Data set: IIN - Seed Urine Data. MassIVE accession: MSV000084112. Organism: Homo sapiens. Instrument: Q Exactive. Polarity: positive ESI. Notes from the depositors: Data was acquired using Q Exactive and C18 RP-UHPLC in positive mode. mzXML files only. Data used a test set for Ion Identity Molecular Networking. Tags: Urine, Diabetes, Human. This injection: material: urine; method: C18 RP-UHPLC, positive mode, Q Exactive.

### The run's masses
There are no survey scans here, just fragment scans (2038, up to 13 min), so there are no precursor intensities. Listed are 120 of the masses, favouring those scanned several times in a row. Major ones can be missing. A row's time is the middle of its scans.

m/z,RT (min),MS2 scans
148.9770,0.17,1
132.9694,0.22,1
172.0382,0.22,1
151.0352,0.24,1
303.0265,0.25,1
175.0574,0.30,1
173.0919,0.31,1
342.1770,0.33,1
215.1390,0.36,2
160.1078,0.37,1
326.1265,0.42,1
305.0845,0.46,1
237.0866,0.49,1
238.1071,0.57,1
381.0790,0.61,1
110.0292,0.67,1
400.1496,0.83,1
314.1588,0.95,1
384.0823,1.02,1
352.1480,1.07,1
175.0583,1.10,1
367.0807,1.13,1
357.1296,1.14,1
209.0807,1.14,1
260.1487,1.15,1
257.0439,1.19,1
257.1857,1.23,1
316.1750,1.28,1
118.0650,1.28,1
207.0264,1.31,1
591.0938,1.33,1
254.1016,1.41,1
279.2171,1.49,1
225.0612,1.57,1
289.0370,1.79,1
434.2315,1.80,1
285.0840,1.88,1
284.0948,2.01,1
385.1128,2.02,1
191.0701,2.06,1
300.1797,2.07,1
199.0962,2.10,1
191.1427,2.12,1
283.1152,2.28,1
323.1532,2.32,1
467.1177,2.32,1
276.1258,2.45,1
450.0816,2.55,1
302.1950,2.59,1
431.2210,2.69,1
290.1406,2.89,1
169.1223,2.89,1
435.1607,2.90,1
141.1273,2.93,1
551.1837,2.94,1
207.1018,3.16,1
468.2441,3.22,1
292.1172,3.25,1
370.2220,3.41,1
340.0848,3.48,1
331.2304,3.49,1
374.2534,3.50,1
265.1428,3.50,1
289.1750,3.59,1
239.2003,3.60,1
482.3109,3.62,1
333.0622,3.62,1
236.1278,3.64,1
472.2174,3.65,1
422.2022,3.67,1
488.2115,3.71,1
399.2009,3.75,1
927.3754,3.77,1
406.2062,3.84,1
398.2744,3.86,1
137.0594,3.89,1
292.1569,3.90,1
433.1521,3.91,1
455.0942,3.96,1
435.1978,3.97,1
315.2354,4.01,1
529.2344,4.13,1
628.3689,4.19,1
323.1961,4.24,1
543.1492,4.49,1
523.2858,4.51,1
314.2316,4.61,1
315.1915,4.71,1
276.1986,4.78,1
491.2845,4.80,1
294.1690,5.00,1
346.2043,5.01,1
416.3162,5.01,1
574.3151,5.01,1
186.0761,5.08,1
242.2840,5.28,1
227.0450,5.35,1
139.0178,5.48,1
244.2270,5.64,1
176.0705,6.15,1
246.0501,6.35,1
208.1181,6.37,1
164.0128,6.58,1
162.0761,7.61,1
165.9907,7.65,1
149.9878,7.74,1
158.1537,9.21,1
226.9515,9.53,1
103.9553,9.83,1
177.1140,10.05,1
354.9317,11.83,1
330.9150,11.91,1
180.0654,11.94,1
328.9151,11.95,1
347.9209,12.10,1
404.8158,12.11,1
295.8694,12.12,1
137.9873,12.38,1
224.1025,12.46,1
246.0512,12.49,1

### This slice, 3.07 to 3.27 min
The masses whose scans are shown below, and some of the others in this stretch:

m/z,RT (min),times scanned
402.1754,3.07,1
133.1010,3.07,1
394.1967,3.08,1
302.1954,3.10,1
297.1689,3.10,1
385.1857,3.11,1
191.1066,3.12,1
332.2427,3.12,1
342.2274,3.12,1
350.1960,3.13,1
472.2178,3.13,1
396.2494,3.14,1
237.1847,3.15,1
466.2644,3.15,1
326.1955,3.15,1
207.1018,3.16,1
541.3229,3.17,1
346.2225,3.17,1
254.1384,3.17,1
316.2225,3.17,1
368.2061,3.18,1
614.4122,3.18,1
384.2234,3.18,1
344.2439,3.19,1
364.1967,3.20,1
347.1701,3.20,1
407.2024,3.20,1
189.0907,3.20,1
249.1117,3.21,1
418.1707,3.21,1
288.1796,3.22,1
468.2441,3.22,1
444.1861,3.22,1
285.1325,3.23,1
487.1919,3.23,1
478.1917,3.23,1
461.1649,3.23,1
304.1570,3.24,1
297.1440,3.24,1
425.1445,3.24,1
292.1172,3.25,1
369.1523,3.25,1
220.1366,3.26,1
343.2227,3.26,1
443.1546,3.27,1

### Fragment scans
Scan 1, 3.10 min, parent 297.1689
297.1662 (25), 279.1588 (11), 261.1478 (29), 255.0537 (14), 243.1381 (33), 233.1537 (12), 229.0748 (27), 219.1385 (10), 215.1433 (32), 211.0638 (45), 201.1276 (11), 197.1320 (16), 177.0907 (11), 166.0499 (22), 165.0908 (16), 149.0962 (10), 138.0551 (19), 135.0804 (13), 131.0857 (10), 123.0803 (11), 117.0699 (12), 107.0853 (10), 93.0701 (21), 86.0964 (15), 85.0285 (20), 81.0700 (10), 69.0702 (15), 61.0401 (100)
Neutral losses: H2O to 279.1588, 2 H2O to 261.1478, 3 H2O to 243.1381, CH2O2 + H2O to 233.1537. Fragments with one fitting formula: 149.0962 C10H13O+, 135.0804 C9H11O+, 131.0857 C10H11+, 123.0803 C8H11O+, 117.0699 C9H9+, 107.0853 C8H11+, 93.0701 C7H9+, 86.0964 C5H12N+, 85.0285 C4H5O2+, 81.0700 C6H9+, 69.0702 C5H9+. Possible markers: 86.0964 (leucine or isoleucine immonium).

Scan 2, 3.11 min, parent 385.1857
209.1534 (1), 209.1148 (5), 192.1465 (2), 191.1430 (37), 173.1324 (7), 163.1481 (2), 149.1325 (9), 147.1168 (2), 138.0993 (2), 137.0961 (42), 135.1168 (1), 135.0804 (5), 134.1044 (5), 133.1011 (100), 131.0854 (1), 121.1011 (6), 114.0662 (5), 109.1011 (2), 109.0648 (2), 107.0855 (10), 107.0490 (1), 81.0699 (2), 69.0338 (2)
C19H29O8+; most likely C19H28O8 as [M+H]+. No structure assigned. Class: Fatty Acyls.
Structure candidates for C19H28O8 [M+H]+, most likely first: 13% CC1=CC(=O)CC(C)(C)C1C=CC(C)OC1OC(C(=O)O)C(O)C(O)C1O (in silico); 87% other
Assigned peaks: 191.1430 C13H19O+ loss of C6H10O7; 173.1324 C13H17+; 149.1325 C11H17+; 137.0961 C9H13O+; 135.0804 C9H11O+; 133.1011 C10H13+; 121.1011 C9H13+; 107.0855 C8H11+

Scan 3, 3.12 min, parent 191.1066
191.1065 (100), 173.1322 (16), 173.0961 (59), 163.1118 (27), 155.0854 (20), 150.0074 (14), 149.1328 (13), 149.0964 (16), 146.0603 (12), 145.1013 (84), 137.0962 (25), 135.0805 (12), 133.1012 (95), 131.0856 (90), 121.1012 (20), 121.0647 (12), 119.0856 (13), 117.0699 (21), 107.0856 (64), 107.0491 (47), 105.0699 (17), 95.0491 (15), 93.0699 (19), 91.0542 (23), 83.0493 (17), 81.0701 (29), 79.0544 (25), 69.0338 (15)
Ion formula C12H15O2+; adduct and structure open. May be an in-source fragment.
Assigned peaks: 191.1065 C12H15O2+ precursor; 173.0961 C12H13O+ loss of H2O; 163.1118 C11H15O+ loss of CO; 155.0854 C12H11+ loss of 2 H2O; 149.0964 C10H13O+ loss of C2H2O; 145.1013 C11H13+ loss of CH2O2; 137.0962 C9H13O+ loss of C3H2O; 135.0805 C9H11O+ loss of C3H4O; 133.1012 C10H13+ loss of C2H2O2; 131.0856 C10H11+ loss of C2H4O2; 121.1012 C9H13+ loss of C3H2O2; 121.0647 C8H9O+ loss of C4H6O; 119.0856 C9H11+ loss of C3H4O2; 117.0699 C9H9+ loss of C3H6O2; 107.0856 C8H11+ loss of C4H4O2; 107.0491 C7H7O+ loss of C5H8O; 105.0699 C8H9+ loss of C4H6O2; 95.0491 C6H7O+ loss of C6H8O; 93.0699 C7H9+ loss of C5H6O2; 91.0542 C7H7+ loss of C5H8O2; 83.0493 C5H7O+ loss of C7H8O; 81.0701 C6H9+ loss of C6H6O2; 79.0544 C6H7+ loss of C6H8O2; 69.0338 C4H5O+ loss of C8H10O

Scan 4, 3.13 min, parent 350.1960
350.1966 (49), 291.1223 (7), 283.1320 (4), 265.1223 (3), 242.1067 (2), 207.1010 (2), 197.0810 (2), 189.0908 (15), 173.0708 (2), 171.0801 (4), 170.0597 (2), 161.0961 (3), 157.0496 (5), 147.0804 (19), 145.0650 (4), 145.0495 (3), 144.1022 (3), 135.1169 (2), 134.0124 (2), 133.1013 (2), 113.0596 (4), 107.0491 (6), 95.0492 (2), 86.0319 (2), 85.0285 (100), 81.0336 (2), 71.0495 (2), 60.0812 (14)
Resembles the [M+H]+ spectrum of CAR 5:0 (m/z 246.1700); the precursor differs by +C7H4O. (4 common, 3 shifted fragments) That gives C19H27NO5 ([M+H]+). Treat the relationship as a lead only.
Assigned peaks: 350.1966 C19H28NO5+ precursor; 291.1223 C16H19O5+ loss of C3H9N; 189.0908 C12H13O2+ loss of C7H15NO3; 161.0961 C11H13O+ loss of C8H15NO4; 144.1022 C7H14NO2+; 85.0285 C4H5O2+; 60.0812 C3H10N+

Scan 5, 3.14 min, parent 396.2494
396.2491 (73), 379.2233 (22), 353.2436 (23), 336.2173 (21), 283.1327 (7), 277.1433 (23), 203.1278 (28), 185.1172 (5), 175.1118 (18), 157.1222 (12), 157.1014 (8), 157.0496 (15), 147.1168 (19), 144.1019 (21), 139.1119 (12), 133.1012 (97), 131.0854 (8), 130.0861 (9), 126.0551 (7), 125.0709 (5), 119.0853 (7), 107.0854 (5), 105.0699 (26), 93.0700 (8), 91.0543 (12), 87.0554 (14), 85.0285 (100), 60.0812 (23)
Formula only (level 4): C20H33N3O5, [M+H]+.
Assigned peaks: 396.2491 C20H34N3O5+ precursor; 379.2233 C20H31N2O5+ loss of NH3; 353.2436 C19H33N2O4+ loss of HNCO; 336.2173 C19H30NO4+ loss of CH4N2O; 277.1433 C16H21O4+ loss of C4H13N3O; 203.1278 C10H19O4+ loss of C10H15N3O; 185.1172 C10H17O3+; 175.1118 C12H15O+; 157.1222 C9H17O2+; 157.1014 C12H13+; 157.0496 C7H9O4+; 147.1168 C11H15+; 144.1019 C7H14NO2+; 139.1119 C9H15O+; 133.1012 C10H13+; 131.0854 C10H11+; 130.0861 C6H12NO2+; 126.0551 C6H8NO2+; 125.0709 C6H9N2O+; 119.0853 C9H11+; 107.0854 C8H11+; 105.0699 C8H9+; 93.0700 C7H9+; 91.0543 C7H7+; 87.0554 C3H7N2O+; 85.0285 C4H5O2+; 60.0812 C3H10N+

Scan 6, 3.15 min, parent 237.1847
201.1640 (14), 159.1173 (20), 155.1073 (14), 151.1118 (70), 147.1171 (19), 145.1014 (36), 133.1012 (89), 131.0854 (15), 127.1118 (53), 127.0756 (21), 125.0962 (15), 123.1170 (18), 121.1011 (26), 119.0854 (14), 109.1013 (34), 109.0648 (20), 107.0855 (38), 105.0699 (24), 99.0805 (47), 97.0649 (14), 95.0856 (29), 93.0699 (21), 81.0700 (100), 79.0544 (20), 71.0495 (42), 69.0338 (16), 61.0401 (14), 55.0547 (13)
Ion formula C15H25O2+; adduct and structure open.
Assigned peaks: 201.1640 C15H21+ loss of 2 H2O; 159.1173 C12H15+; 155.1073 C9H15O2+ loss of C6H10; 151.1118 C10H15O+ loss of C5H10O; 147.1171 C11H15+ loss of C4H10O2; 133.1012 C10H13+ loss of C5H12O2; 127.1118 C8H15O+ loss of C7H10O; 127.0756 C7H11O2+ loss of C8H14; 125.0962 C8H13O+ loss of C7H12O; 123.1170 C9H15+ loss of C6H10O2; 121.1011 C9H13+ loss of C6H12O2; 119.0854 C9H11+ loss of C6H14O2; 109.1013 C8H13+ loss of C7H12O2; 109.0648 C7H9O+ loss of C8H16O; 107.0855 C8H11+ loss of C7H14O2; 105.0699 C8H9+ loss of C7H16O2; 99.0805 C6H11O+ loss of C9H14O; 97.0649 C6H9O+ loss of C9H16O; 95.0856 C7H11+ loss of C8H14O2; 93.0699 C7H9+ loss of C8H16O2; 81.0700 C6H9+ loss of C9H16O2; 79.0544 C6H7+ loss of C9H18O2; 71.0495 C4H7O+ loss of C11H18O; 69.0338 C4H5O+ loss of C11H20O; 55.0547 C4H7+ loss of C11H18O2

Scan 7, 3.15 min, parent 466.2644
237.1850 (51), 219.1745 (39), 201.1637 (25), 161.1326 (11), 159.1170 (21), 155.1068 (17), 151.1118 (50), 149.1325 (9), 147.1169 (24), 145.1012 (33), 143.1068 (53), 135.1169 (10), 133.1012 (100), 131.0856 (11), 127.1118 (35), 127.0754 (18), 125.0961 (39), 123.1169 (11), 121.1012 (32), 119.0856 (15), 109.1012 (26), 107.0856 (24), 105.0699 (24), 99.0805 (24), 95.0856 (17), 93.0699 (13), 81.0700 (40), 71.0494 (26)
C21H40NO10+; most likely C21H36O10 as [M+NH4]+. No structure assigned.
Assigned peaks: 237.1850 C15H25O2+; 219.1745 C15H23O+; 201.1637 C15H21+; 161.1326 C12H17+; 159.1170 C12H15+; 155.1068 C9H15O2+; 151.1118 C10H15O+; 149.1325 C11H17+; 147.1169 C11H15+; 145.1012 C11H13+; 143.1068 C8H15O2+; 135.1169 C10H15+; 133.1012 C10H13+; 131.0856 C10H11+; 127.1118 C8H15O+; 127.0754 C7H11O2+; 125.0961 C8H13O+; 123.1169 C9H15+; 121.1012 C9H13+; 119.0856 C9H11+; 109.1012 C8H13+; 107.0856 C8H11+; 105.0699 C8H9+; 99.0805 C6H11O+; 95.0856 C7H11+; 93.0699 C7H9+; 81.0700 C6H9+; 71.0494 C4H7O+

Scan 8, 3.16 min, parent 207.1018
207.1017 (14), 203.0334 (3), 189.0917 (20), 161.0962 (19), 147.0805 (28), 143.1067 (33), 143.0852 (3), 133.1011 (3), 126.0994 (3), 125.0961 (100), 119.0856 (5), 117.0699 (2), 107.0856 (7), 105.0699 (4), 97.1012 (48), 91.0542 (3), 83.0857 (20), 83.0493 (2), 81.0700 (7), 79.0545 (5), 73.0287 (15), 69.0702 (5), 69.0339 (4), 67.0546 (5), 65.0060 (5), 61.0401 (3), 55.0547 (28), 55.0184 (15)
Ion formula C12H15O3+; adduct and structure open.
Assigned peaks: 207.1017 C12H15O3+ precursor; 189.0917 C12H13O2+ loss of H2O; 161.0962 C11H13O+ loss of CH2O2; 147.0805 C10H11O+ loss of C2H4O2; 125.0961 C8H13O+ loss of C4H2O2; 119.0856 C9H11+ loss of C3H4O3; 107.0856 C8H11+ loss of C4H4O3; 83.0857 C6H11+ loss of C6H4O3; 81.0700 C6H9+ loss of C6H6O3; 79.0545 C6H7+ loss of C6H8O3; 73.0287 C3H5O2+ loss of C9H10O; 69.0702 C5H9+ loss of C7H6O3; 67.0546 C5H7+ loss of C7H8O3; 55.0547 C4H7+ loss of C8H8O3; 55.0184 C3H3O+ loss of C9H12O2

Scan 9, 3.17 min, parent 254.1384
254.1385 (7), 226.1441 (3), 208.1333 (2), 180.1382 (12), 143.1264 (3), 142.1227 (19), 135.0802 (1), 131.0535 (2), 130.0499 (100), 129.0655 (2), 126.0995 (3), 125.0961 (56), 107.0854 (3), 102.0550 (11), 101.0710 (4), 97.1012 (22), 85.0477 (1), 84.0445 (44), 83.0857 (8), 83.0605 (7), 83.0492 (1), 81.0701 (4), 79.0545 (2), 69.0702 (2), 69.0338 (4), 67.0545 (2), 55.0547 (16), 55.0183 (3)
Ion formula C13H20NO4+; adduct and structure open.
Assigned peaks: 254.1385 C13H20NO4+ precursor; 180.1382 C11H18NO+ loss of C2H2O3; 142.1227 C8H16NO+ loss of C5H4O3; 130.0499 C5H8NO3+ loss of C8H12O; 125.0961 C8H13O+ loss of C5H7NO3; 102.0550 C4H8NO2+ loss of C9H12O2; 97.1012 C7H13+ loss of C6H7NO4; 84.0445 C4H6NO+ loss of C9H14O3; 83.0857 C6H11+ loss of C7H9NO4; 69.0338 C4H5O+ loss of C9H15NO3; 55.0547 C4H7+ loss of C9H13NO4

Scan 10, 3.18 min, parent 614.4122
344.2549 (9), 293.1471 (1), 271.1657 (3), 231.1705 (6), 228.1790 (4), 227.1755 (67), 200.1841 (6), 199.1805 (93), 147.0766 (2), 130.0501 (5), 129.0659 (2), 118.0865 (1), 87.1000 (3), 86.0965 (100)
C30H56N5O8+; most likely C30H55N5O8 as [M+H]+. No structure assigned.
Assigned peaks: 344.2549 C17H34N3O4+; 231.1705 C11H23N2O3+; 227.1755 C12H23N2O2+; 199.1805 C11H23N2O+; 130.0501 C5H8NO3+; 86.0965 C5H12N+

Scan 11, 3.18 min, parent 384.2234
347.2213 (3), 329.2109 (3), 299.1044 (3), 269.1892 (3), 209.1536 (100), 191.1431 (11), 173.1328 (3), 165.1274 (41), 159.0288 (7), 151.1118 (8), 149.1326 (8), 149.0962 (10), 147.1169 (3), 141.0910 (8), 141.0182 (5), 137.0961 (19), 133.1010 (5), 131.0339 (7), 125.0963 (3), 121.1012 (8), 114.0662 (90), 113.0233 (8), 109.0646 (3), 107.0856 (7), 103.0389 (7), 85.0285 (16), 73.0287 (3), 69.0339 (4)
Ion formula probably C16H34NO9+. This spectrum alone may not be enough to confirm it.
Assigned peaks: 209.1536 C13H21O2+; 191.1431 C13H19O+; 165.1274 C11H17O+; 159.0288 C6H7O5+; 151.1118 C10H15O+; 149.1326 C11H17+; 149.0962 C10H13O+; 141.0910 C8H13O2+; 141.0182 C6H5O4+; 137.0961 C9H13O+; 133.1010 C10H13+; 131.0339 C5H7O4+; 121.1012 C9H13+; 113.0233 C5H5O3+; 107.0856 C8H11+; 103.0389 C4H7O3+; 85.0285 C4H5O2+

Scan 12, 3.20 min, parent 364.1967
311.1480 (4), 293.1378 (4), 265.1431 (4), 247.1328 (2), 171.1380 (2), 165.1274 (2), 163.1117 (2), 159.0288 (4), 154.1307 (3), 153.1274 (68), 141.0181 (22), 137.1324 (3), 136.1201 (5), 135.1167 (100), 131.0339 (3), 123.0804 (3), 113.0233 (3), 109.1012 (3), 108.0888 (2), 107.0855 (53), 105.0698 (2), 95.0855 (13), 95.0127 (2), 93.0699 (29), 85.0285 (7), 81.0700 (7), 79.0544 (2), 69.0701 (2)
Level 3: related to the [M+NH4]+ ion of 2-(hydroxymethyl)-6-(6-hydroxy-6-methyl-3-propan-2-ylcyclohex-3-en-1-yl)oxyoxane-3,4,5-triol, CC(C)C1=CCC(C)(O)C(OC2OC(CO)C(O)C(O)C2O)C1, with +O -H2 (+13.9793 Da). (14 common, 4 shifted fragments) That gives C16H26O8 ([M+NH4]+). Suggests CH2 oxidized to a carbonyl. The link is tentative.
Assigned peaks: 171.1380 C10H19O2+ loss of C6H11NO6; 159.0288 C6H7O5+; 153.1274 C10H17O+; 141.0181 C6H5O4+; 135.1167 C10H15+; 123.0804 C8H11O+; 109.1012 C8H13+; 107.0855 C8H11+; 105.0698 C8H9+; 95.0855 C7H11+; 93.0699 C7H9+; 85.0285 C4H5O2+; 81.0700 C6H9+; 79.0544 C6H7+; 69.0701 C5H9+

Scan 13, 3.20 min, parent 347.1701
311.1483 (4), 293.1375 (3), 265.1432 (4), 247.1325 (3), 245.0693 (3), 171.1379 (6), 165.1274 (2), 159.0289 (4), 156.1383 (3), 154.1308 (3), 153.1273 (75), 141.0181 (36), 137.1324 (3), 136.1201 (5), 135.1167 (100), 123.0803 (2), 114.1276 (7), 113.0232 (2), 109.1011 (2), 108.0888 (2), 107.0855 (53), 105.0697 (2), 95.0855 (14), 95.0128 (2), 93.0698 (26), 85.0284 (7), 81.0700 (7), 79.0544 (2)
Elutes with scan 12, and the two masses fit one molecule, C16H26O8, as [M+NH4]+ there and [M+H]+ here. That would make the ion C16H27O8+.
Assigned peaks: 171.1379 C10H19O2+ loss of C6H8O6; 153.1273 C10H17O+ loss of C6H10O7; 141.0181 C6H5O4+; 135.1167 C10H15+; 107.0855 C8H11+; 95.0855 C7H11+; 93.0698 C7H9+; 85.0284 C4H5O2+; 81.0700 C6H9+

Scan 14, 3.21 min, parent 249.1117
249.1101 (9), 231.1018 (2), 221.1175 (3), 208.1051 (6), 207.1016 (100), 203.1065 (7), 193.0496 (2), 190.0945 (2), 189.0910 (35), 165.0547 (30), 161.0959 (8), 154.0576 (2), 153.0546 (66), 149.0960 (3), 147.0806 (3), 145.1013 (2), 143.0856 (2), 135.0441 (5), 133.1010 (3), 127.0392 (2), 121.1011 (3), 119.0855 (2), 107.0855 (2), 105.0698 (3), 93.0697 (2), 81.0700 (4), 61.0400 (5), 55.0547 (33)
Ion formula C14H17O4+; adduct and structure open.
Assigned peaks: 249.1101 C14H17O4+ precursor; 207.1016 C12H15O3+ loss of C2H2O; 203.1065 C13H15O2+ loss of CH2O2; 189.0910 C12H13O2+ loss of C2H4O2; 165.0547 C9H9O3+ loss of C5H8O; 161.0959 C11H13O+ loss of C3H4O3; 153.0546 C8H9O3+ loss of C6H8O; 135.0441 C8H7O2+ loss of C6H10O2; 81.0700 C6H9+ loss of C8H8O4; 55.0547 C4H7+ loss of C10H10O4

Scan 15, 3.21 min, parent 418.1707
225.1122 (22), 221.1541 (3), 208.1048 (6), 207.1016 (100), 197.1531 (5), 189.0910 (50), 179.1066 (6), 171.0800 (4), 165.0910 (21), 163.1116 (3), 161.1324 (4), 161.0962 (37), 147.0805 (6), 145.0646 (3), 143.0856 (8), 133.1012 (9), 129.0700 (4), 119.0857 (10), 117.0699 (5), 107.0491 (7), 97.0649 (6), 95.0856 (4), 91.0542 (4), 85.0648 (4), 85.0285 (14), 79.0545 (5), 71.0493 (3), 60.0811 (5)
Ion formula C18H28NO10+; adduct and structure open.
Assigned peaks: 225.1122 C12H17O4+ loss of C6H11NO6; 207.1016 C12H15O3+; 197.1531 C12H21O2+; 189.0910 C12H13O2+; 179.1066 C11H15O2+; 165.0910 C10H13O2+; 161.1324 C12H17+; 161.0962 C11H13O+; 147.0805 C10H11O+; 143.0856 C11H11+; 133.1012 C10H13+; 129.0700 C10H9+; 119.0857 C9H11+; 117.0699 C9H9+; 107.0491 C7H7O+; 97.0649 C6H9O+; 91.0542 C7H7+; 85.0285 C4H5O2+; 79.0545 C6H7+

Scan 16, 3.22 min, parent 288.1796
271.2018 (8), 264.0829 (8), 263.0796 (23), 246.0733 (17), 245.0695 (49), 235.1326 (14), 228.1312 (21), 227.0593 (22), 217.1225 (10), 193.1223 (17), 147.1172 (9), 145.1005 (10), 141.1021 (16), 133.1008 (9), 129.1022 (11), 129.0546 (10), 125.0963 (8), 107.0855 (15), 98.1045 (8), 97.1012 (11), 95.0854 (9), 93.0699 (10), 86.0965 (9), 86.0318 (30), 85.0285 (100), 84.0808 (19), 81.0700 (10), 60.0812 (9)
Level 3: CAR 7:1;O | C14H25NO5 | [M+H]+.
Assigned peaks: 235.1326 C14H19O3+ loss of 2 H2O + NH3; 217.1225 C14H17O2+; 193.1223 C12H17O2+; 147.1172 C11H15+; 145.1005 C11H13+; 133.1008 C10H13+; 129.0546 C6H9O3+ loss of C8H17NO2; 125.0963 C8H13O+ loss of C6H13NO4; 107.0855 C8H11+ loss of C6H15NO5; 97.1012 C7H13+ loss of C7H13NO5; 95.0854 C7H11+ loss of C7H15NO5; 93.0699 C7H9+ loss of C7H17NO5; 86.0965 C5H12N+; 85.0285 C4H5O2+; 84.0808 C5H10N+; 81.0700 C6H9+; 60.0812 C3H10N+

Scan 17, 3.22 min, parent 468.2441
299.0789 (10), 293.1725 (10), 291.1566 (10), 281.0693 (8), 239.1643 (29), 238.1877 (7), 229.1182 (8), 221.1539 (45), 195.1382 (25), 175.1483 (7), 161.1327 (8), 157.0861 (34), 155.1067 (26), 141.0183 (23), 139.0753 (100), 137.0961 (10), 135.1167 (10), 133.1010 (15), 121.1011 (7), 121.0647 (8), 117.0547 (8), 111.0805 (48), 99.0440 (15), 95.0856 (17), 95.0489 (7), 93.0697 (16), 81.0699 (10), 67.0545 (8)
C20H38NO11+; most likely C20H34O11 as [M+NH4]+. No structure assigned.
Assigned peaks: 239.1643 C14H23O3+; 221.1539 C14H21O2+; 195.1382 C12H19O2+; 175.1483 C13H19+; 161.1327 C12H17+; 157.0861 C8H13O3+; 155.1067 C9H15O2+; 141.0183 C6H5O4+; 139.0753 C8H11O2+; 137.0961 C9H13O+; 135.1167 C10H15+; 133.1010 C10H13+; 121.1011 C9H13+; 121.0647 C8H9O+; 117.0547 C5H9O3+; 111.0805 C7H11O+; 99.0440 C5H7O2+; 95.0856 C7H11+; 95.0489 C6H7O+; 93.0697 C7H9+; 81.0699 C6H9+; 67.0545 C5H7+

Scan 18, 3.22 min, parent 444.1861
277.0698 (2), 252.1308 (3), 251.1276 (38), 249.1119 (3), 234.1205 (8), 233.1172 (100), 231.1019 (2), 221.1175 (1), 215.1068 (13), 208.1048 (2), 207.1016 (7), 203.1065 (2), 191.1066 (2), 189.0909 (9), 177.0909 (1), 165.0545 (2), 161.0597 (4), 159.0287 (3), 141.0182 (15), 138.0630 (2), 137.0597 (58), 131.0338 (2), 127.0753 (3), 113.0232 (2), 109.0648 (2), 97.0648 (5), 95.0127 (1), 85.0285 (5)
C20H30NO10+; most likely C20H26O10 as [M+NH4]+. No structure assigned.
Structure candidates for C20H26O10 [M+NH4]+, most likely first: 14% delta-CEHC glucuronide, Cc1cc(OC2OC(C(=O)O)C(O)C(O)C2O)cc2c1OC(C)(CCC(=O)O)CC2; 86% other
Assigned peaks: 251.1276 C14H19O4+ loss of C6H11NO6; 233.1172 C14H17O3+; 215.1068 C14H15O2+; 207.1016 C12H15O3+; 189.0909 C12H13O2+; 141.0182 C6H5O4+; 137.0597 C8H9O2+; 97.0648 C6H9O+; 85.0285 C4H5O2+

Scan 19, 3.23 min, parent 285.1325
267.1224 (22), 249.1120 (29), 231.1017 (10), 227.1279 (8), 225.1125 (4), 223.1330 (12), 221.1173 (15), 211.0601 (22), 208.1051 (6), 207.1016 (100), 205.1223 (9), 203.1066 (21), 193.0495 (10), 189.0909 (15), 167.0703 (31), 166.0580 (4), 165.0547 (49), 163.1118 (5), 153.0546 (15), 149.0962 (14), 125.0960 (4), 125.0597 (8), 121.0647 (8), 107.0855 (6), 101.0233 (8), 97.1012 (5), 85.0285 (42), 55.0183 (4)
Ion formula C14H21O6+; adduct and structure open.
Assigned peaks: 267.1224 C14H19O5+ loss of H2O; 249.1120 C14H17O4+ loss of 2 H2O; 231.1017 C14H15O3+ loss of 3 H2O; 227.1279 C12H19O4+ loss of C2H2O2; 225.1125 C12H17O4+ loss of C2H4O2; 223.1330 C13H19O3+ loss of CH2O3; 221.1173 C13H17O3+ loss of CH2O2 + H2O; 211.0601 C10H11O5+ loss of C4H10O; 207.1016 C12H15O3+ loss of C2H6O3; 205.1223 C13H17O2+ loss of CH4O4; 203.1066 C13H15O2+; 189.0909 C12H13O2+; 167.0703 C9H11O3+ loss of C5H10O3; 165.0547 C9H9O3+ loss of C5H12O3; 163.1118 C11H15O+ loss of C3H6O5; 153.0546 C8H9O3+ loss of C6H12O3; 149.0962 C10H13O+ loss of C4H8O5; 125.0960 C8H13O+ loss of C6H8O5; 125.0597 C7H9O2+ loss of C7H12O4; 121.0647 C8H9O+ loss of C6H12O5; 107.0855 C8H11+ loss of C6H10O6; 101.0233 C4H5O3+ loss of C10H16O3; 97.1012 C7H13+ loss of C7H8O6; 85.0285 C4H5O2+; 55.0183 C3H3O+

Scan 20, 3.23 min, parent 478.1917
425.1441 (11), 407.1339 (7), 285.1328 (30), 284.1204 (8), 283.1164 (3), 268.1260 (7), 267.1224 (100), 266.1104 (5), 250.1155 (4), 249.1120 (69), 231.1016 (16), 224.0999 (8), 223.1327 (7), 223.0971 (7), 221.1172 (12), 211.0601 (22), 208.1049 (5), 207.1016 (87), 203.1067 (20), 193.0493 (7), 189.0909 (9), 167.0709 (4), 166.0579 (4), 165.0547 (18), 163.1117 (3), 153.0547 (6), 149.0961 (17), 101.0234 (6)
C20H32NO12+; most likely C20H28O12 as [M+NH4]+. No structure assigned.
Assigned peaks: 425.1441 C20H25O10+ loss of 2 H2O + NH3; 407.1339 C20H23O9+; 285.1328 C14H21O6+ loss of C6H11NO6; 267.1224 C14H19O5+; 249.1120 C14H17O4+; 231.1016 C14H15O3+; 223.1327 C13H19O3+; 223.0971 C12H15O4+; 221.1172 C13H17O3+; 211.0601 C10H11O5+; 207.1016 C12H15O3+; 203.1067 C13H15O2+; 193.0493 C10H9O4+; 189.0909 C12H13O2+; 165.0547 C9H9O3+; 153.0547 C8H9O3+; 149.0961 C10H13O+; 101.0234 C4H5O3+

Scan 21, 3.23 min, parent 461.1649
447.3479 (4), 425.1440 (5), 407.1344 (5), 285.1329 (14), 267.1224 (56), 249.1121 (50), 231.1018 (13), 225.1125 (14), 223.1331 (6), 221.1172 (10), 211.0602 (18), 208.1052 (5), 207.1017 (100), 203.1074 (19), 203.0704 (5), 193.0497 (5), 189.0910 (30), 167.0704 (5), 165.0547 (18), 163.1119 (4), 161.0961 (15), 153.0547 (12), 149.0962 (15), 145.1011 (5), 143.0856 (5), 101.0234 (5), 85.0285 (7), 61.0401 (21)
Comes out with scan 20, and together they fit one molecule, C20H28O12, as [M+NH4]+ there and [M+H]+ here. That would make the ion C20H29O12+.
Assigned peaks: 425.1440 C20H25O10+ loss of 2 H2O; 407.1344 C20H23O9+ loss of 3 H2O; 285.1329 C14H21O6+ loss of C6H8O6; 267.1224 C14H19O5+ loss of C6H10O7; 249.1121 C14H17O4+; 231.1018 C14H15O3+; 225.1125 C12H17O4+; 223.1331 C13H19O3+; 221.1172 C13H17O3+; 211.0602 C10H11O5+; 207.1017 C12H15O3+; 203.1074 C13H15O2+; 203.0704 C12H11O3+; 193.0497 C10H9O4+; 189.0910 C12H13O2+; 167.0704 C9H11O3+; 165.0547 C9H9O3+; 163.1119 C11H15O+; 161.0961 C11H13O+; 153.0547 C8H9O3+; 149.0962 C10H13O+; 145.1011 C11H13+; 143.0856 C11H11+; 101.0234 C4H5O3+; 85.0285 C4H5O2+

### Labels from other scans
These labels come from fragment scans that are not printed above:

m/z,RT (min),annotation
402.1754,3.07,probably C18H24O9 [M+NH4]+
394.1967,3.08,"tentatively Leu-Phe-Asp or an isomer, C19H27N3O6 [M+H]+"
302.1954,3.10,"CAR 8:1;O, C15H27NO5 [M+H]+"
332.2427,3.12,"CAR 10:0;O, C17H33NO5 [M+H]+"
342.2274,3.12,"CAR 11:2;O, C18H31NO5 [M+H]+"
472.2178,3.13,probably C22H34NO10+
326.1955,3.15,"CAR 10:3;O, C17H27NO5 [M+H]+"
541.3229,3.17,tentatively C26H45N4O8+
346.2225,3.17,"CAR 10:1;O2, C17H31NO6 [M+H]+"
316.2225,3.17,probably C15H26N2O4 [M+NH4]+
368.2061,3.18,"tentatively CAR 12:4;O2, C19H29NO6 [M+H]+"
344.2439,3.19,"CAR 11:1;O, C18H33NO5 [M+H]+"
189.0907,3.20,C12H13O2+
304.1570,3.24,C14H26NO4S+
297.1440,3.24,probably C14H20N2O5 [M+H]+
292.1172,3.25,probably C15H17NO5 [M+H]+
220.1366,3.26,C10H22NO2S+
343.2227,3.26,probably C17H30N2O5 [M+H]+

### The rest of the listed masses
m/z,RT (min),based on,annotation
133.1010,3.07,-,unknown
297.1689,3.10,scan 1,unknown
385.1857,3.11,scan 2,probably C19H28O8 [M+H]+
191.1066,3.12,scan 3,C12H15O2+
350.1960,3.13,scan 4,probably C19H27NO5 [M+H]+
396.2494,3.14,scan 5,probably C20H33N3O5 [M+H]+
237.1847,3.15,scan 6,C15H25O2+
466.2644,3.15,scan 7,probably C21H36O10 [M+NH4]+
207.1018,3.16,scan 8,C12H15O3+
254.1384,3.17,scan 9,C13H20NO4+
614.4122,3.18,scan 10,probably C30H55N5O8 [M+H]+
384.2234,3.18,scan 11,tentatively C16H34NO9+
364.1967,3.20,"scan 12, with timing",probably [M+NH4]+ of the molecule that gives 347.1701 (C16H26O8)
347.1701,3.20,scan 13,probably C16H26O8 [M+H]+
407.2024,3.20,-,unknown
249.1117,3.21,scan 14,C14H17O4+
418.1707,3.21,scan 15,C18H28NO10+
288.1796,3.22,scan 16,"CAR 7:1;O, C14H25NO5 [M+H]+"
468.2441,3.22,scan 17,probably C20H34O11 [M+NH4]+
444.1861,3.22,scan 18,probably C20H26O10 [M+NH4]+
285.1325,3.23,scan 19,C14H21O6+
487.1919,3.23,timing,probably [M+K]+ of the molecule that gives 466.2644 (C21H36O10)
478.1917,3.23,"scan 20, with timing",probably [M+NH4]+ of the molecule that gives 461.1649 (C20H28O12)
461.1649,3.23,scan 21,probably C20H28O12 [M+H]+
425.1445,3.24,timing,probably [M+H-2H2O]+ of the molecule that gives 461.1649 (C20H28O12)
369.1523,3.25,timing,probably [M+Na]+ of the molecule that gives 347.1701 (C16H26O8)
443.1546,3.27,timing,probably [M+H-H2O]+ of the molecule that gives 461.1649 (C20H28O12)

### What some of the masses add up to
- At 3.15 min, 2 masses probably come from one molecule, C21H36O10: 466.2644 [M+NH4]+ and 487.1919 [M+K]+.
- At 3.20 min, 3 masses probably come from one molecule, C16H26O8: 347.1701 [M+H]+, 369.1523 [M+Na]+ and 364.1967 [M+NH4]+.
- At 3.23 min, 4 masses probably come from one molecule, C20H28O12: 461.1649 [M+H]+, 478.1917 [M+NH4]+, 443.1546 [M+H-H2O]+ and 425.1445 [M+H-2H2O]+.